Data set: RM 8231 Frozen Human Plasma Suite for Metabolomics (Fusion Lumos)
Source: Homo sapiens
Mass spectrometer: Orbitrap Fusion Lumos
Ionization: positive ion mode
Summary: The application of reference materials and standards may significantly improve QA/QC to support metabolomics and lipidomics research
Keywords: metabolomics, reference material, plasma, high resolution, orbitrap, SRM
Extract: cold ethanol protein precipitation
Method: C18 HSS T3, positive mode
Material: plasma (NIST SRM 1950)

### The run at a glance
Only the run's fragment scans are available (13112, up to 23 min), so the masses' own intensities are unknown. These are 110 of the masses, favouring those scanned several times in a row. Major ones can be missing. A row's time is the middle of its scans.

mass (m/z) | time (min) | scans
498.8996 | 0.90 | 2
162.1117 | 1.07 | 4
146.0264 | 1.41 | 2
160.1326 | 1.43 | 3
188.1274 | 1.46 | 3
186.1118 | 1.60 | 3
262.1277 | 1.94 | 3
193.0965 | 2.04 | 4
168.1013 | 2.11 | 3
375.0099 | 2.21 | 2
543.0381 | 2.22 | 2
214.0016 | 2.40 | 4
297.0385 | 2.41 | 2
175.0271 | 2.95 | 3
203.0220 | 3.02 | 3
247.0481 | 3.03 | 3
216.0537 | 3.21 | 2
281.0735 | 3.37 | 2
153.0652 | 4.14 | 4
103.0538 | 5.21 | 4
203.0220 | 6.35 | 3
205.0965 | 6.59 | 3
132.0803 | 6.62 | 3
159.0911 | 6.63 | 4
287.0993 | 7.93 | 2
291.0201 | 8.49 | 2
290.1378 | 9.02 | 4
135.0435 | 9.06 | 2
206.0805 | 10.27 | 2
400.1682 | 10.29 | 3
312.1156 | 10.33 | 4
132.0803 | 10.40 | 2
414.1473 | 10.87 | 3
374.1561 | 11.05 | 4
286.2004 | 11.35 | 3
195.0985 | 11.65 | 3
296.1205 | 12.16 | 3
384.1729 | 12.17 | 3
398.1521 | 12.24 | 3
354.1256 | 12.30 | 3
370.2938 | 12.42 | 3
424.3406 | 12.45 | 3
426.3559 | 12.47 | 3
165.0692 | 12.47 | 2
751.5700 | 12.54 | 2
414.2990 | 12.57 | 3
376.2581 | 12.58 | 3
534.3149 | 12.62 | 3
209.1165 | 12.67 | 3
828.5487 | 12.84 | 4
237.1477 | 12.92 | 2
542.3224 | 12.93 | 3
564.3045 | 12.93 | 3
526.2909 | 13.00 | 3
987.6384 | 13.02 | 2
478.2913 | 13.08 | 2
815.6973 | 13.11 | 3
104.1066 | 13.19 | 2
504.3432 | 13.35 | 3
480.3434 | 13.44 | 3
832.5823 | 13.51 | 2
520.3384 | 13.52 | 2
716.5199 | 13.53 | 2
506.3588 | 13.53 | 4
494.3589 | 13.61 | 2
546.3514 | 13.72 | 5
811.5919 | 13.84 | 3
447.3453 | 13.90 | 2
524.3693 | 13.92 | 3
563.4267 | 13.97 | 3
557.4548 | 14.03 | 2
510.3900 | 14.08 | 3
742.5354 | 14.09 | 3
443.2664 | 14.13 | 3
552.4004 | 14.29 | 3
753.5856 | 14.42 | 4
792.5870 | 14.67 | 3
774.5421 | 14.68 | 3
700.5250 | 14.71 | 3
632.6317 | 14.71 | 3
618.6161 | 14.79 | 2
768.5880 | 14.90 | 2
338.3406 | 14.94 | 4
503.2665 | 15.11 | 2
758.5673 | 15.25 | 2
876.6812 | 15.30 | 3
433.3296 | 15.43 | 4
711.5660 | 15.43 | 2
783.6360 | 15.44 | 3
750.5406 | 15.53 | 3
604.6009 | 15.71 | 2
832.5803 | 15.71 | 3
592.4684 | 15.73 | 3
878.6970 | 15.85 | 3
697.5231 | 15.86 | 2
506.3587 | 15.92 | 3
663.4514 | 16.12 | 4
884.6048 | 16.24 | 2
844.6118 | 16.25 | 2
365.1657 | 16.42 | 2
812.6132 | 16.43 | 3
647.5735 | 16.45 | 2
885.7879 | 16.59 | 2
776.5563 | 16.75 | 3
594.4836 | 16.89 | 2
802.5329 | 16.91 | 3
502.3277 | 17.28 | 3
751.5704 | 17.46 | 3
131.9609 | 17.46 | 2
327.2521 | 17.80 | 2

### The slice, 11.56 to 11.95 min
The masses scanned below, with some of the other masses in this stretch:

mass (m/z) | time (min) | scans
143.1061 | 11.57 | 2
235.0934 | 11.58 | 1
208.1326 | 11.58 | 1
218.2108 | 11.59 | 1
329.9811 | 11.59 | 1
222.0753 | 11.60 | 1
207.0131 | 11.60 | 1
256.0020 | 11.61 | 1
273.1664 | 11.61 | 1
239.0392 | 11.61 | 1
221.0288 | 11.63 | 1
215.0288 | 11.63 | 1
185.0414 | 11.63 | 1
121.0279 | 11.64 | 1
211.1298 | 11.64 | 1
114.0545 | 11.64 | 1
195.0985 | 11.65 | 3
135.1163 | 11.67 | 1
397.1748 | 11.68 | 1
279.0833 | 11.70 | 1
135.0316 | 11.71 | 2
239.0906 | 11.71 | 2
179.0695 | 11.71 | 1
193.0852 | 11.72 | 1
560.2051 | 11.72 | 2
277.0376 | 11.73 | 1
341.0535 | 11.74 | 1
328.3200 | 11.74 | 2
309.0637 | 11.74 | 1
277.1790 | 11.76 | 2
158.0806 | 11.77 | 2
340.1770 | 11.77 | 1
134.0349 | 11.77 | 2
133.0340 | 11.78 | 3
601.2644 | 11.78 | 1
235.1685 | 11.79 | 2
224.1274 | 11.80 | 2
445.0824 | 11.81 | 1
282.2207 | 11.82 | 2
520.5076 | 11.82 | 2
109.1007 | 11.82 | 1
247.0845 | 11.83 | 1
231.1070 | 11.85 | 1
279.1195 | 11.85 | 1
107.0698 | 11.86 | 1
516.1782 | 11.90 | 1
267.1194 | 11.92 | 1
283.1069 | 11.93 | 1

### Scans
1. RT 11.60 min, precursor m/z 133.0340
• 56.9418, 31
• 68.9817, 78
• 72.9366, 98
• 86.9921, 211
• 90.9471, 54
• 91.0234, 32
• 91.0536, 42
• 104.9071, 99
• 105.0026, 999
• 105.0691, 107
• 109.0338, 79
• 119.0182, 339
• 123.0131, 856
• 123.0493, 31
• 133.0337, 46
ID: Probably not a sample metabolite as such: magnesium adduct ion, MgC3H9O4+.

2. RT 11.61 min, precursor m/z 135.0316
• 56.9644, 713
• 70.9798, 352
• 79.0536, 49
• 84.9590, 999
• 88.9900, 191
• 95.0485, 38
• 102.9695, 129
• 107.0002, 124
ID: Mass differences fit C2H4 to 107.0002, C2H6O to 88.9900. No confident formula. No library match.

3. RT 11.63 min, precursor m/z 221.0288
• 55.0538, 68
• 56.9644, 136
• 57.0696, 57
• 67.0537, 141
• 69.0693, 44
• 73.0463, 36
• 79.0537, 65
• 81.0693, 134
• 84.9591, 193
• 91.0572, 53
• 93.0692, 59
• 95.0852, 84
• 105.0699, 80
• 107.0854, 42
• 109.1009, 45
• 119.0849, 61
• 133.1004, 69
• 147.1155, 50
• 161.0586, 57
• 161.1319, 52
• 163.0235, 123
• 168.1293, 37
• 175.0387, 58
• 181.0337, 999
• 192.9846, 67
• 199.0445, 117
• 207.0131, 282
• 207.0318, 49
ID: No confident formula. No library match.

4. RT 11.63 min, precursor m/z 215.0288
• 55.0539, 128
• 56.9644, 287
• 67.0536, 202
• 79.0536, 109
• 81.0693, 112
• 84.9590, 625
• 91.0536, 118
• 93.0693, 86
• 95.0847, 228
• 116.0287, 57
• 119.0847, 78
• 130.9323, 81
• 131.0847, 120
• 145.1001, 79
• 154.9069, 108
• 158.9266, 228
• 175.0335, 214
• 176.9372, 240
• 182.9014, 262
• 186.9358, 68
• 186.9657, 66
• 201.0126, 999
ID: Fragments with one fitting formula: 91.0536 C7H7+. No confident formula. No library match.

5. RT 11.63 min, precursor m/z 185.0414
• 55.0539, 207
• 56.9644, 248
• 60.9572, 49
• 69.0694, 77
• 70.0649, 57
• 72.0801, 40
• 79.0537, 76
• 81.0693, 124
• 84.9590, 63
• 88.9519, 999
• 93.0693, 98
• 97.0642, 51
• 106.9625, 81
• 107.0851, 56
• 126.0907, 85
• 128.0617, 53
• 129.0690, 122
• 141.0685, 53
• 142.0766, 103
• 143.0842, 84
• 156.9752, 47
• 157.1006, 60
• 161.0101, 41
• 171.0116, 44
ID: Tentative composition C6H10NaO5+. The call may need more than this one scan. Much of the strong signal is not assigned to this ion.

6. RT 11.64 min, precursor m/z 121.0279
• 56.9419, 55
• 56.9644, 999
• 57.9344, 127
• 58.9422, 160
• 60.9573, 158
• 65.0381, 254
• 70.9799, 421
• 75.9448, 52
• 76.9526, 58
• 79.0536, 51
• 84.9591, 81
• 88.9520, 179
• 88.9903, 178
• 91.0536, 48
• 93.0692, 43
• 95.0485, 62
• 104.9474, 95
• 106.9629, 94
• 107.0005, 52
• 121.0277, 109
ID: Ion formula C7H5O2+; adduct and structure open. May be an in-source fragment. Much of the strong signal is not assigned to this ion.

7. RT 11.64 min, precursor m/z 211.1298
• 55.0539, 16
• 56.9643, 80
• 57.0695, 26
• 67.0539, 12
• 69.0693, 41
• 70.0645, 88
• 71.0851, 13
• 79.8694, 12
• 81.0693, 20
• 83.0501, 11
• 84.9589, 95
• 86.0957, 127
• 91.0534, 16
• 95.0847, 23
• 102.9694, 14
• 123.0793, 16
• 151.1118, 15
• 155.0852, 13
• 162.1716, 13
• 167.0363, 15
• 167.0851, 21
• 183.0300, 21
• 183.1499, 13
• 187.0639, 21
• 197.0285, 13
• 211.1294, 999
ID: Fragments with one fitting formula: 123.0793 C8H11O+, 86.0957 C5H12N+, 71.0851 C5H11+, 69.0693 C5H9+, 57.0695 C4H9+, 55.0539 C4H7+. Possible markers: 86.0957 (leucine or isoleucine immonium). No confident formula. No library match.

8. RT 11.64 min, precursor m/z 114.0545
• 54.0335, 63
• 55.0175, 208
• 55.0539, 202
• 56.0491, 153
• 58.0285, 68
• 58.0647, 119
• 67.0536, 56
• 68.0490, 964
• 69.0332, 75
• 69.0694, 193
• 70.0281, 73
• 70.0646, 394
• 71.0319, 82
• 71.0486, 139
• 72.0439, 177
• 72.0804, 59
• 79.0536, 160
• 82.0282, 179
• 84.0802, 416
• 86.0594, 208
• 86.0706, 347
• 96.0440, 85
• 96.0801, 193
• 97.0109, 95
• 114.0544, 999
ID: Likely formula C5H7NO2 ([M+H]+, ion C5H8NO2+).
Fragment ions: 54.0335: C3H4N+ loss of C2H4O2 | 55.0175: C3H3O+ loss of C2H5NO | 55.0539: C4H7+ loss of CHNO2 | 56.0491: C3H6N+ loss of C2H2O2 | 58.0285: C2H4NO+ loss of C3H4O | 58.0647: C3H8N+ loss of C2O2 | 68.0490: C4H6N+ loss of CH2O2 | 69.0332: C4H5O+ loss of CH3NO | 70.0281: C3H4NO+ loss of C2H4O | 70.0646: C4H8N+ loss of CO2 | 71.0486: C4H7O+ loss of HNCO | 72.0439: C3H6NO+ loss of C2H2O | 82.0282: C4H4NO+ loss of CH4O | 86.0594: C4H8NO+ loss of CO | 96.0440: C5H6NO+ loss of H2O | 114.0544: C5H8NO2+ precursor

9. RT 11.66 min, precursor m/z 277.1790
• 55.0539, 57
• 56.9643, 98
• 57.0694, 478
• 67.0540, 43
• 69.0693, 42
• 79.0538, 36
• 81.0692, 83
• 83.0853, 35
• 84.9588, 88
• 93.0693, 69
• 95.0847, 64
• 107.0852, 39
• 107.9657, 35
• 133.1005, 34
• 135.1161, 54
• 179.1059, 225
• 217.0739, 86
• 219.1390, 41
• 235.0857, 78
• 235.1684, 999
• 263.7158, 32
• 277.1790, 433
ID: Likely formula C17H24O3 ([M+H]+, ion C17H25O3+).
Fragment ions: 55.0539: C4H7+ | 57.0694: C4H9+ | 67.0540: C5H7+ | 69.0693: C5H9+ | 81.0692: C6H9+ | 93.0693: C7H9+ | 95.0847: C7H11+ | 135.1161: C10H15+ | 179.1059: C11H15O2+ loss of C6H10O | 235.1684: C15H23O2+ loss of C2H2O | 277.1790: C17H25O3+ precursor
Candidates for C17H24O3 [M+H]+, with the chance of each: (2,6-ditert-butyl-4-formylphenyl) acetate, CC(=O)Oc1c(C(C)(C)C)cc(C=O)cc1C(C)(C)C 28% | (2,4-ditert-butyl-6-formylphenyl) acetate, CC(=O)Oc1c(C=O)cc(C(C)(C)C)cc1C(C)(C)C 5% | (3,6-ditert-butyl-2-formylphenyl) acetate, CC(=O)Oc1c(C(C)(C)C)ccc(C(C)(C)C)c1C=O 3% | CC(=O)OC=C1C=C(C(C)(C)C)C(=O)C(C(C)(C)C)=C1 3% | not listed 61%

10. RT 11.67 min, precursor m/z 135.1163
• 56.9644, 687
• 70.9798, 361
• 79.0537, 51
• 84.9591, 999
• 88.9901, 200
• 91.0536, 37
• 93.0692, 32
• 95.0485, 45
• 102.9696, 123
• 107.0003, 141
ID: Tentative composition C10H15+. This ion alone may not settle the call. Much of the strong signal is not assigned to this ion.

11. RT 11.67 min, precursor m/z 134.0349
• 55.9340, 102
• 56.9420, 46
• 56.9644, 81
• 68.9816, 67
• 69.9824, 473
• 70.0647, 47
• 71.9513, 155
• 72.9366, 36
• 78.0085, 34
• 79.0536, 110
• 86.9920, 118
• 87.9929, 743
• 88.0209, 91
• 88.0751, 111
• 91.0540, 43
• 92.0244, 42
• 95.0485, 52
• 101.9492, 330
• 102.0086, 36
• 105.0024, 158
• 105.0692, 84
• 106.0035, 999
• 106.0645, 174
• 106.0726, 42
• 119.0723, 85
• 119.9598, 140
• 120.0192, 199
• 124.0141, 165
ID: Mass differences fit C2H4 to 106.0035, C2H6O to 87.9929. Fragments with one fitting formula: 95.0485 C6H7O+, 79.0536 C6H7+. No confident formula. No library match.

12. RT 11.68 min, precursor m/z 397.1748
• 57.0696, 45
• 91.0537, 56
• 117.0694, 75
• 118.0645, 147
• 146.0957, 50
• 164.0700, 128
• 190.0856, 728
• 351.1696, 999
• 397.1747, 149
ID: [M+H]+ of Benazeprilat (C22H24N2O5); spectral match. O=C(O)CN1C(=O)C(NC(CCc2ccccc2)C(=O)O)CCc2ccccc21. Compound class: Carboxylic acids and derivatives.
Fragment ions: 91.0537: C7H7+ benzyl/tropylium | 117.0694: C9H9+ | 118.0645: C8H8N+ | 146.0957: C10H12N+ | 164.0700: C9H10NO2+ | 190.0856: C11H12NO2+ | 397.1747: C22H25N2O5+ precursor

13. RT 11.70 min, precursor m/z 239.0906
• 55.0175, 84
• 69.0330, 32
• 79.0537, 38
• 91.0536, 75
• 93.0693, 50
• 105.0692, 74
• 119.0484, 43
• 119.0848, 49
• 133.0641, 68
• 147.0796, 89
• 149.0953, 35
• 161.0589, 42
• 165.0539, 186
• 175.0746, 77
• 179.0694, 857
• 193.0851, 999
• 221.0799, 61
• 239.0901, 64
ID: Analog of 7,8-dihydroxy-3,5,7-trimethyl-8H-isochromen-6-one (CC1=CC2=C(C)C(=O)C(C)(O)C(O)C2=CO1); mass difference +15.9949, +O. (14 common, 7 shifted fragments) Formula C12H14O5, [M+H]+. The formula is firmer than the structure.
Fragment ions: 55.0175: C3H3O+ | 79.0537: C6H7+ | 91.0536: C7H7+ | 93.0693: C7H9+ | 105.0692: C8H9+ | 119.0484: C8H7O+ | 119.0848: C9H11+ | 133.0641: C9H9O+ | 147.0796: C10H11O+ loss of C2H4O4 | 149.0953: C10H13O+ loss of C2H2O4 | 161.0589: C10H9O2+ loss of C2H6O3 | 175.0746: C11H11O2+ loss of CH2O2 + H2O | 179.0694: C10H11O3+ loss of C2H4O2 | 193.0851: C11H13O3+ loss of CH2O2 | 221.0799: C12H13O4+ loss of H2O | 239.0901: C12H15O5+ precursor

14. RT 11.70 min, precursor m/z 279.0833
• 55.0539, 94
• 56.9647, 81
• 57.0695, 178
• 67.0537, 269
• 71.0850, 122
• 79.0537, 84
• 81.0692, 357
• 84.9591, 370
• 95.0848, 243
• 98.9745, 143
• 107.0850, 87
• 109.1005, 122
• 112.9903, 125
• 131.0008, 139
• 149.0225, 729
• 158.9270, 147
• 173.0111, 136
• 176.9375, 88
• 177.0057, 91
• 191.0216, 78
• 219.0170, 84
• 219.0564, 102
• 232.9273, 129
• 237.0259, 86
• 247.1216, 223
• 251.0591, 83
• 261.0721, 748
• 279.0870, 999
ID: Mass differences fit H2O to 261.0721. Fragments with one fitting formula: 109.1005 C8H13+, 107.0850 C8H11+, 95.0848 C7H11+, 81.0692 C6H9+, 79.0537 C6H7+, 71.0850 C5H11+, 67.0537 C5H7+, 57.0695 C4H9+, 55.0539 C4H7+. No confident formula. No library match.

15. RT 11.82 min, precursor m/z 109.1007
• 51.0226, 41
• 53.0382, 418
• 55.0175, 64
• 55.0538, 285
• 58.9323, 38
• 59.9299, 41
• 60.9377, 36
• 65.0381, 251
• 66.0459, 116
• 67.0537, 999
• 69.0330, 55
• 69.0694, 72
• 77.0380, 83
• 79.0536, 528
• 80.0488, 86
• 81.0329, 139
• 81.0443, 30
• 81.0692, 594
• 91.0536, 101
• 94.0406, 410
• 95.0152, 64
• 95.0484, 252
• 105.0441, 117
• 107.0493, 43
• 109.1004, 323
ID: Ion formula C8H13+; adduct and structure open.
Fragment ions: 51.0226: C4H3+ loss of C4H10 | 53.0382: C4H5+ loss of C4H8 | 55.0538: C4H7+ loss of C4H6 | 65.0381: C5H5+ loss of C3H8 | 67.0537: C5H7+ loss of C3H6 | 69.0694: C5H9+ loss of C3H4 | 79.0536: C6H7+ loss of C2H6 | 81.0692: C6H9+ loss of C2H4 | 109.1004: C8H13+ precursor

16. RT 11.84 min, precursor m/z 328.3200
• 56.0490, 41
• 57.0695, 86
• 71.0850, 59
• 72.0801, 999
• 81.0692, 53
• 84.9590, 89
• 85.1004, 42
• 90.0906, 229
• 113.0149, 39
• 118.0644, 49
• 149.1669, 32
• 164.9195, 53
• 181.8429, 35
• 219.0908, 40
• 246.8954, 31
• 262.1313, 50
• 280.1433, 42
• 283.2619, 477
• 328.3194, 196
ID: Likely formula C20H41NO2 ([M+H]+, ion C20H42NO2+). Class: Fatty Acyls.
Fragment ions: 56.0490: C3H6N+ | 57.0695: C4H9+ | 71.0850: C5H11+ | 72.0801: C4H10N+ | 81.0692: C6H9+ | 85.1004: C6H13+ | 90.0906: C4H12NO+ | 283.2619: C18H35O2+ loss of C2H7N | 328.3194: C20H42NO2+ precursor
Candidates for C20H41NO2 [M+H]+, with the chance of each: 2-(dimethylamino)ethyl hexadecanoate, CCCCCCCCCCCCCCCC(=O)OCCN(C)C 16% | 1-(dimethylamino)ethyl hexadecanoate, CCCCCCCCCCCCCCCC(=O)OC(C)N(C)C 9% | not listed 75%

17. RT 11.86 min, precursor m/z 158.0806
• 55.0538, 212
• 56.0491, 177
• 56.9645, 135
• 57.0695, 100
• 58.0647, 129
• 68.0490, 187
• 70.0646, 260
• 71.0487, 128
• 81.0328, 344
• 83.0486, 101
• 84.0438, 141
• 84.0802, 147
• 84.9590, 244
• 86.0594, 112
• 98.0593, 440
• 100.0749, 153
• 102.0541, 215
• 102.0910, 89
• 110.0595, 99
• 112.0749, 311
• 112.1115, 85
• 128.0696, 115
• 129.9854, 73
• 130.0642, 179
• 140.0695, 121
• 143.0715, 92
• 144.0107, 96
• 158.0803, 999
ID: Likely formula C7H11NO3 ([M+H]+, ion C7H12NO3+).
Fragment ions: 55.0538: C4H7+ | 56.0491: C3H6N+ | 57.0695: C4H9+ | 58.0647: C3H8N+ | 68.0490: C4H6N+ loss of C3H6O3 | 70.0646: C4H8N+ loss of C3H4O3 | 71.0487: C4H7O+ loss of C3H5NO2 | 81.0328: C5H5O+ loss of C2H7NO2 | 83.0486: C5H7O+ loss of C2H5NO2 | 84.0438: C4H6NO+ loss of C3H6O2 | 84.0802: C5H10N+ loss of C2H2O3 | 86.0594: C4H8NO+ loss of C3H4O2 | 98.0593: C5H8NO+ loss of C2H4O2 | 100.0749: C5H10NO+ loss of C2H2O2 | 102.0541: C4H8NO2+ loss of C3H4O | 102.0910: C5H12NO+ loss of C2O2 | 110.0595: C6H8NO+ loss of CH4O2 | 112.0749: C6H10NO+ loss of CH2O2 | 128.0696: C6H10NO2+ loss of CH2O | 140.0695: C7H10NO2+ loss of H2O | 158.0803: C7H12NO3+ precursor

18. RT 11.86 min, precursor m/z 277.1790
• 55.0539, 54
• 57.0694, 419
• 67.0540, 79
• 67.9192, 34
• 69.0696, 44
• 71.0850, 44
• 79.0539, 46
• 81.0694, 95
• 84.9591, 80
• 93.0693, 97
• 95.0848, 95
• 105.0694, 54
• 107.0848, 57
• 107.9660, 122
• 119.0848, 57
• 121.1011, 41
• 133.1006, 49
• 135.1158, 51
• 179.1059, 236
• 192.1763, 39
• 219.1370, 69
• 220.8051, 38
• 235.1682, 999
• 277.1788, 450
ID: Ion formula C17H25O3+; adduct and structure open.
Fragment ions: 55.0539: C4H7+ | 57.0694: C4H9+ | 67.0540: C5H7+ | 69.0696: C5H9+ | 71.0850: C5H11+ | 79.0539: C6H7+ | 81.0694: C6H9+ | 93.0693: C7H9+ | 95.0848: C7H11+ | 105.0694: C8H9+ | 107.0848: C8H11+ | 119.0848: C9H11+ | 121.1011: C9H13+ | 133.1006: C10H13+ | 135.1158: C10H15+ | 179.1059: C11H15O2+ loss of C6H10O | 219.1370: C14H19O2+ loss of C3H6O | 235.1682: C15H23O2+ loss of C2H2O | 277.1788: C17H25O3+ precursor

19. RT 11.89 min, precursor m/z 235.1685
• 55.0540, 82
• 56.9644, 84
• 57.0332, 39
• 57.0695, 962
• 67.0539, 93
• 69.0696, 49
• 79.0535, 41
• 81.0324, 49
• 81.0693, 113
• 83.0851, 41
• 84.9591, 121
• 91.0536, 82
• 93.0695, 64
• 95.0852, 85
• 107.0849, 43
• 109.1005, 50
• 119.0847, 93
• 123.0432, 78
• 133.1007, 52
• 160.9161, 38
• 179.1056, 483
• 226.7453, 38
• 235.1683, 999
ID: Ion formula C15H23O2+; adduct and structure open.
Fragment ions: 55.0540: C4H7+ | 57.0332: C3H5O+ | 57.0695: C4H9+ | 67.0539: C5H7+ | 69.0696: C5H9+ | 79.0535: C6H7+ | 81.0324: C5H5O+ | 81.0693: C6H9+ | 83.0851: C6H11+ | 91.0536: C7H7+ | 93.0695: C7H9+ | 95.0852: C7H11+ | 107.0849: C8H11+ | 109.1005: C8H13+ | 119.0847: C9H11+ | 123.0432: C7H7O2+ | 133.1007: C10H13+ | 179.1056: C11H15O2+ loss of C4H8 | 235.1683: C15H23O2+ precursor

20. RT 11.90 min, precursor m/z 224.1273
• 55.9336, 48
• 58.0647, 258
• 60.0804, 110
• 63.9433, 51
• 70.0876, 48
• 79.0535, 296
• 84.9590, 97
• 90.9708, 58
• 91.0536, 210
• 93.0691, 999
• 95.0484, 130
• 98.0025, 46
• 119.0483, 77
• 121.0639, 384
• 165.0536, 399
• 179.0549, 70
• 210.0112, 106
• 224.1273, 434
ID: Ion formula C12H18NO3+; adduct and structure open.
Fragment ions: 58.0647: C3H8N+ | 60.0804: C3H10N+ | 79.0535: C6H7+ | 91.0536: C7H7+ | 93.0691: C7H9+ | 95.0484: C6H7O+ | 119.0483: C8H7O+ | 121.0639: C8H9O+ | 165.0536: C9H9O3+ loss of C3H9N | 224.1273: C12H18NO3+ precursor
Candidates for C12H18NO3 [M]+, with the chance of each: tyrosine betaine, C[N+](C)(C)C(Cc1ccc(O)cc1)C(=O)O 10% | C[N+](C)(C)CC(OC(=O)O)c1ccccc1 (in silico) 5% | not listed 85%

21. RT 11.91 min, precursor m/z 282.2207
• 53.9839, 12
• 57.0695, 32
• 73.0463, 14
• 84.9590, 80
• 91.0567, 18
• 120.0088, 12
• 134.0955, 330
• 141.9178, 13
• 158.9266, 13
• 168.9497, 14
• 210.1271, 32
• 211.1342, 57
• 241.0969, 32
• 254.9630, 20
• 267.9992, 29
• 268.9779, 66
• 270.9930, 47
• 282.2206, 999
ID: Ion formula C20H28N+; adduct and structure open. Class: Benzene and substituted derivatives.
Fragment ions: 57.0695: C4H9+ | 134.0955: C9H12N+ | 210.1271: C15H16N+ loss of C5H12 | 211.1342: C15H17N+• | 282.2206: C20H28N+ precursor
Candidates for C20H27N [M+H]+, with the chance of each: N-phenyl-4-(2,4,4-trimethylpentan-2-yl)aniline, CC(C)(C)CC(C)(C)c1ccc(Nc2ccccc2)cc1 14% | DBDPA, CC(C)(C)c1ccc(Nc2ccc(C(C)(C)C)cc2)cc1 4% | not listed 82%

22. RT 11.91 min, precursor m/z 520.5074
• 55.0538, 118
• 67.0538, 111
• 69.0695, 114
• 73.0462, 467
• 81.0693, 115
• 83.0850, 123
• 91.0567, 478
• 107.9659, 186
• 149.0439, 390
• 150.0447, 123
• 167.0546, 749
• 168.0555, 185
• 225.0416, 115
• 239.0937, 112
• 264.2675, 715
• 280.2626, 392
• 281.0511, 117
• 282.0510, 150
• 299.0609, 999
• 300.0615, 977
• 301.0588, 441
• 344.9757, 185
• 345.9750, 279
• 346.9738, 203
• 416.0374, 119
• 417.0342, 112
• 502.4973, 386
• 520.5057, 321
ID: Fragments are those of a ceramide. Mass fits Cer 18:1;O2/16:0, C34H67NO3, as [M+H-H2O]+.
Fragment ions: 55.0538: C4H7+ | 67.0538: C5H7+ | 69.0695: C5H9+ | 81.0693: C6H9+ | 83.0850: C6H11+ | 264.2675: C18H34N+ | 520.5057: C34H66NO2+ precursor

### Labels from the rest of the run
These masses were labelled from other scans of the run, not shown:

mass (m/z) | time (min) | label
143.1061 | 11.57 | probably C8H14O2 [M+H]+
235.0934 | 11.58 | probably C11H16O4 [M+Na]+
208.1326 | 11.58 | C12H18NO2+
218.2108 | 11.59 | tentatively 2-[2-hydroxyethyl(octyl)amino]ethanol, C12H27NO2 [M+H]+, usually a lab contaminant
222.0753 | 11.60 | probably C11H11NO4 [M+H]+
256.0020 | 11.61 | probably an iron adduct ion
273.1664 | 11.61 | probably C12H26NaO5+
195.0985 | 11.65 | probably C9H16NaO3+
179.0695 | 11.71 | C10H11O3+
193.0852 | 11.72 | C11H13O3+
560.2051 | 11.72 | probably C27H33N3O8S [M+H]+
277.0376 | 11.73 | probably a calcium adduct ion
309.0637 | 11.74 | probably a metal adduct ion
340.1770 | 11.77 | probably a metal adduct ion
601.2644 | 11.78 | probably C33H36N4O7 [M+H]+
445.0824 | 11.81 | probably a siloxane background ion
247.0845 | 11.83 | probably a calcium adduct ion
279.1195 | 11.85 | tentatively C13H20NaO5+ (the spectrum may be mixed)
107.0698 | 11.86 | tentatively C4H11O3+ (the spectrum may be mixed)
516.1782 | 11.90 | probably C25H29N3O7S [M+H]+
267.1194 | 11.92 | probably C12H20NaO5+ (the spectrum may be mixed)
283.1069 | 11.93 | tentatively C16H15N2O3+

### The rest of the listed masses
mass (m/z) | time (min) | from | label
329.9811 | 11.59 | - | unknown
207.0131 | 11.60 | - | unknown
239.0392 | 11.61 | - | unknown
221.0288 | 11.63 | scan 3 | unknown
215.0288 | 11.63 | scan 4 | unknown
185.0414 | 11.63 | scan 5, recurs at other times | tentatively C6H10NaO5+ (the spectrum may be mixed) (perhaps background, or a peak's tail)
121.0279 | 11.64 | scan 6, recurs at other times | probably C7H5O2+ (the spectrum may be mixed) (perhaps background, or a peak's tail)
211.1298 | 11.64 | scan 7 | unknown
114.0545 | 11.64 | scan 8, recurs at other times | probably C5H7NO2 [M+H]+ (perhaps background, or a peak's tail)
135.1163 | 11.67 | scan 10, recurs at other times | tentatively C10H15+ (the spectrum may be mixed) (perhaps background, or a peak's tail)
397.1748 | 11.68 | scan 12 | putatively Benazeprilat, C22H24N2O5 [M+H]+
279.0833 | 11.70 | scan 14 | unknown
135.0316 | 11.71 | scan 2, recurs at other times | unknown (perhaps background, or a peak's tail)
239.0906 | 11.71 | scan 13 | probably C12H14O5 [M+H]+
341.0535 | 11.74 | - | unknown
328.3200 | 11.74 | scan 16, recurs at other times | probably C20H41NO2 [M+H]+ (perhaps background, or a peak's tail)
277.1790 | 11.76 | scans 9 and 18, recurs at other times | probably C17H24O3 [M+H]+ (perhaps background, or a peak's tail)
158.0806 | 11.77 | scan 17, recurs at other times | probably C7H11NO3 [M+H]+ (perhaps background, or a peak's tail)
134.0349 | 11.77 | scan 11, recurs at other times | unknown (perhaps background, or a peak's tail)
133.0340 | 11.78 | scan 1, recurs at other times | probably a magnesium adduct ion (perhaps background, or a peak's tail)
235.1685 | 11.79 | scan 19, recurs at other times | C15H23O2+ (perhaps background, or a peak's tail)
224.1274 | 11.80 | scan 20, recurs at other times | C12H18NO3+ (perhaps background, or a peak's tail)
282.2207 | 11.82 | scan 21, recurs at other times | C20H28N+ (perhaps background, or a peak's tail)
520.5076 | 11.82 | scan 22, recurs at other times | Cer 18:1;O2/16:0, C34H67NO3 [M+H-H2O]+ (perhaps background, or a peak's tail)
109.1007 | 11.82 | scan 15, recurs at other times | C8H13+ (perhaps background, or a peak's tail)
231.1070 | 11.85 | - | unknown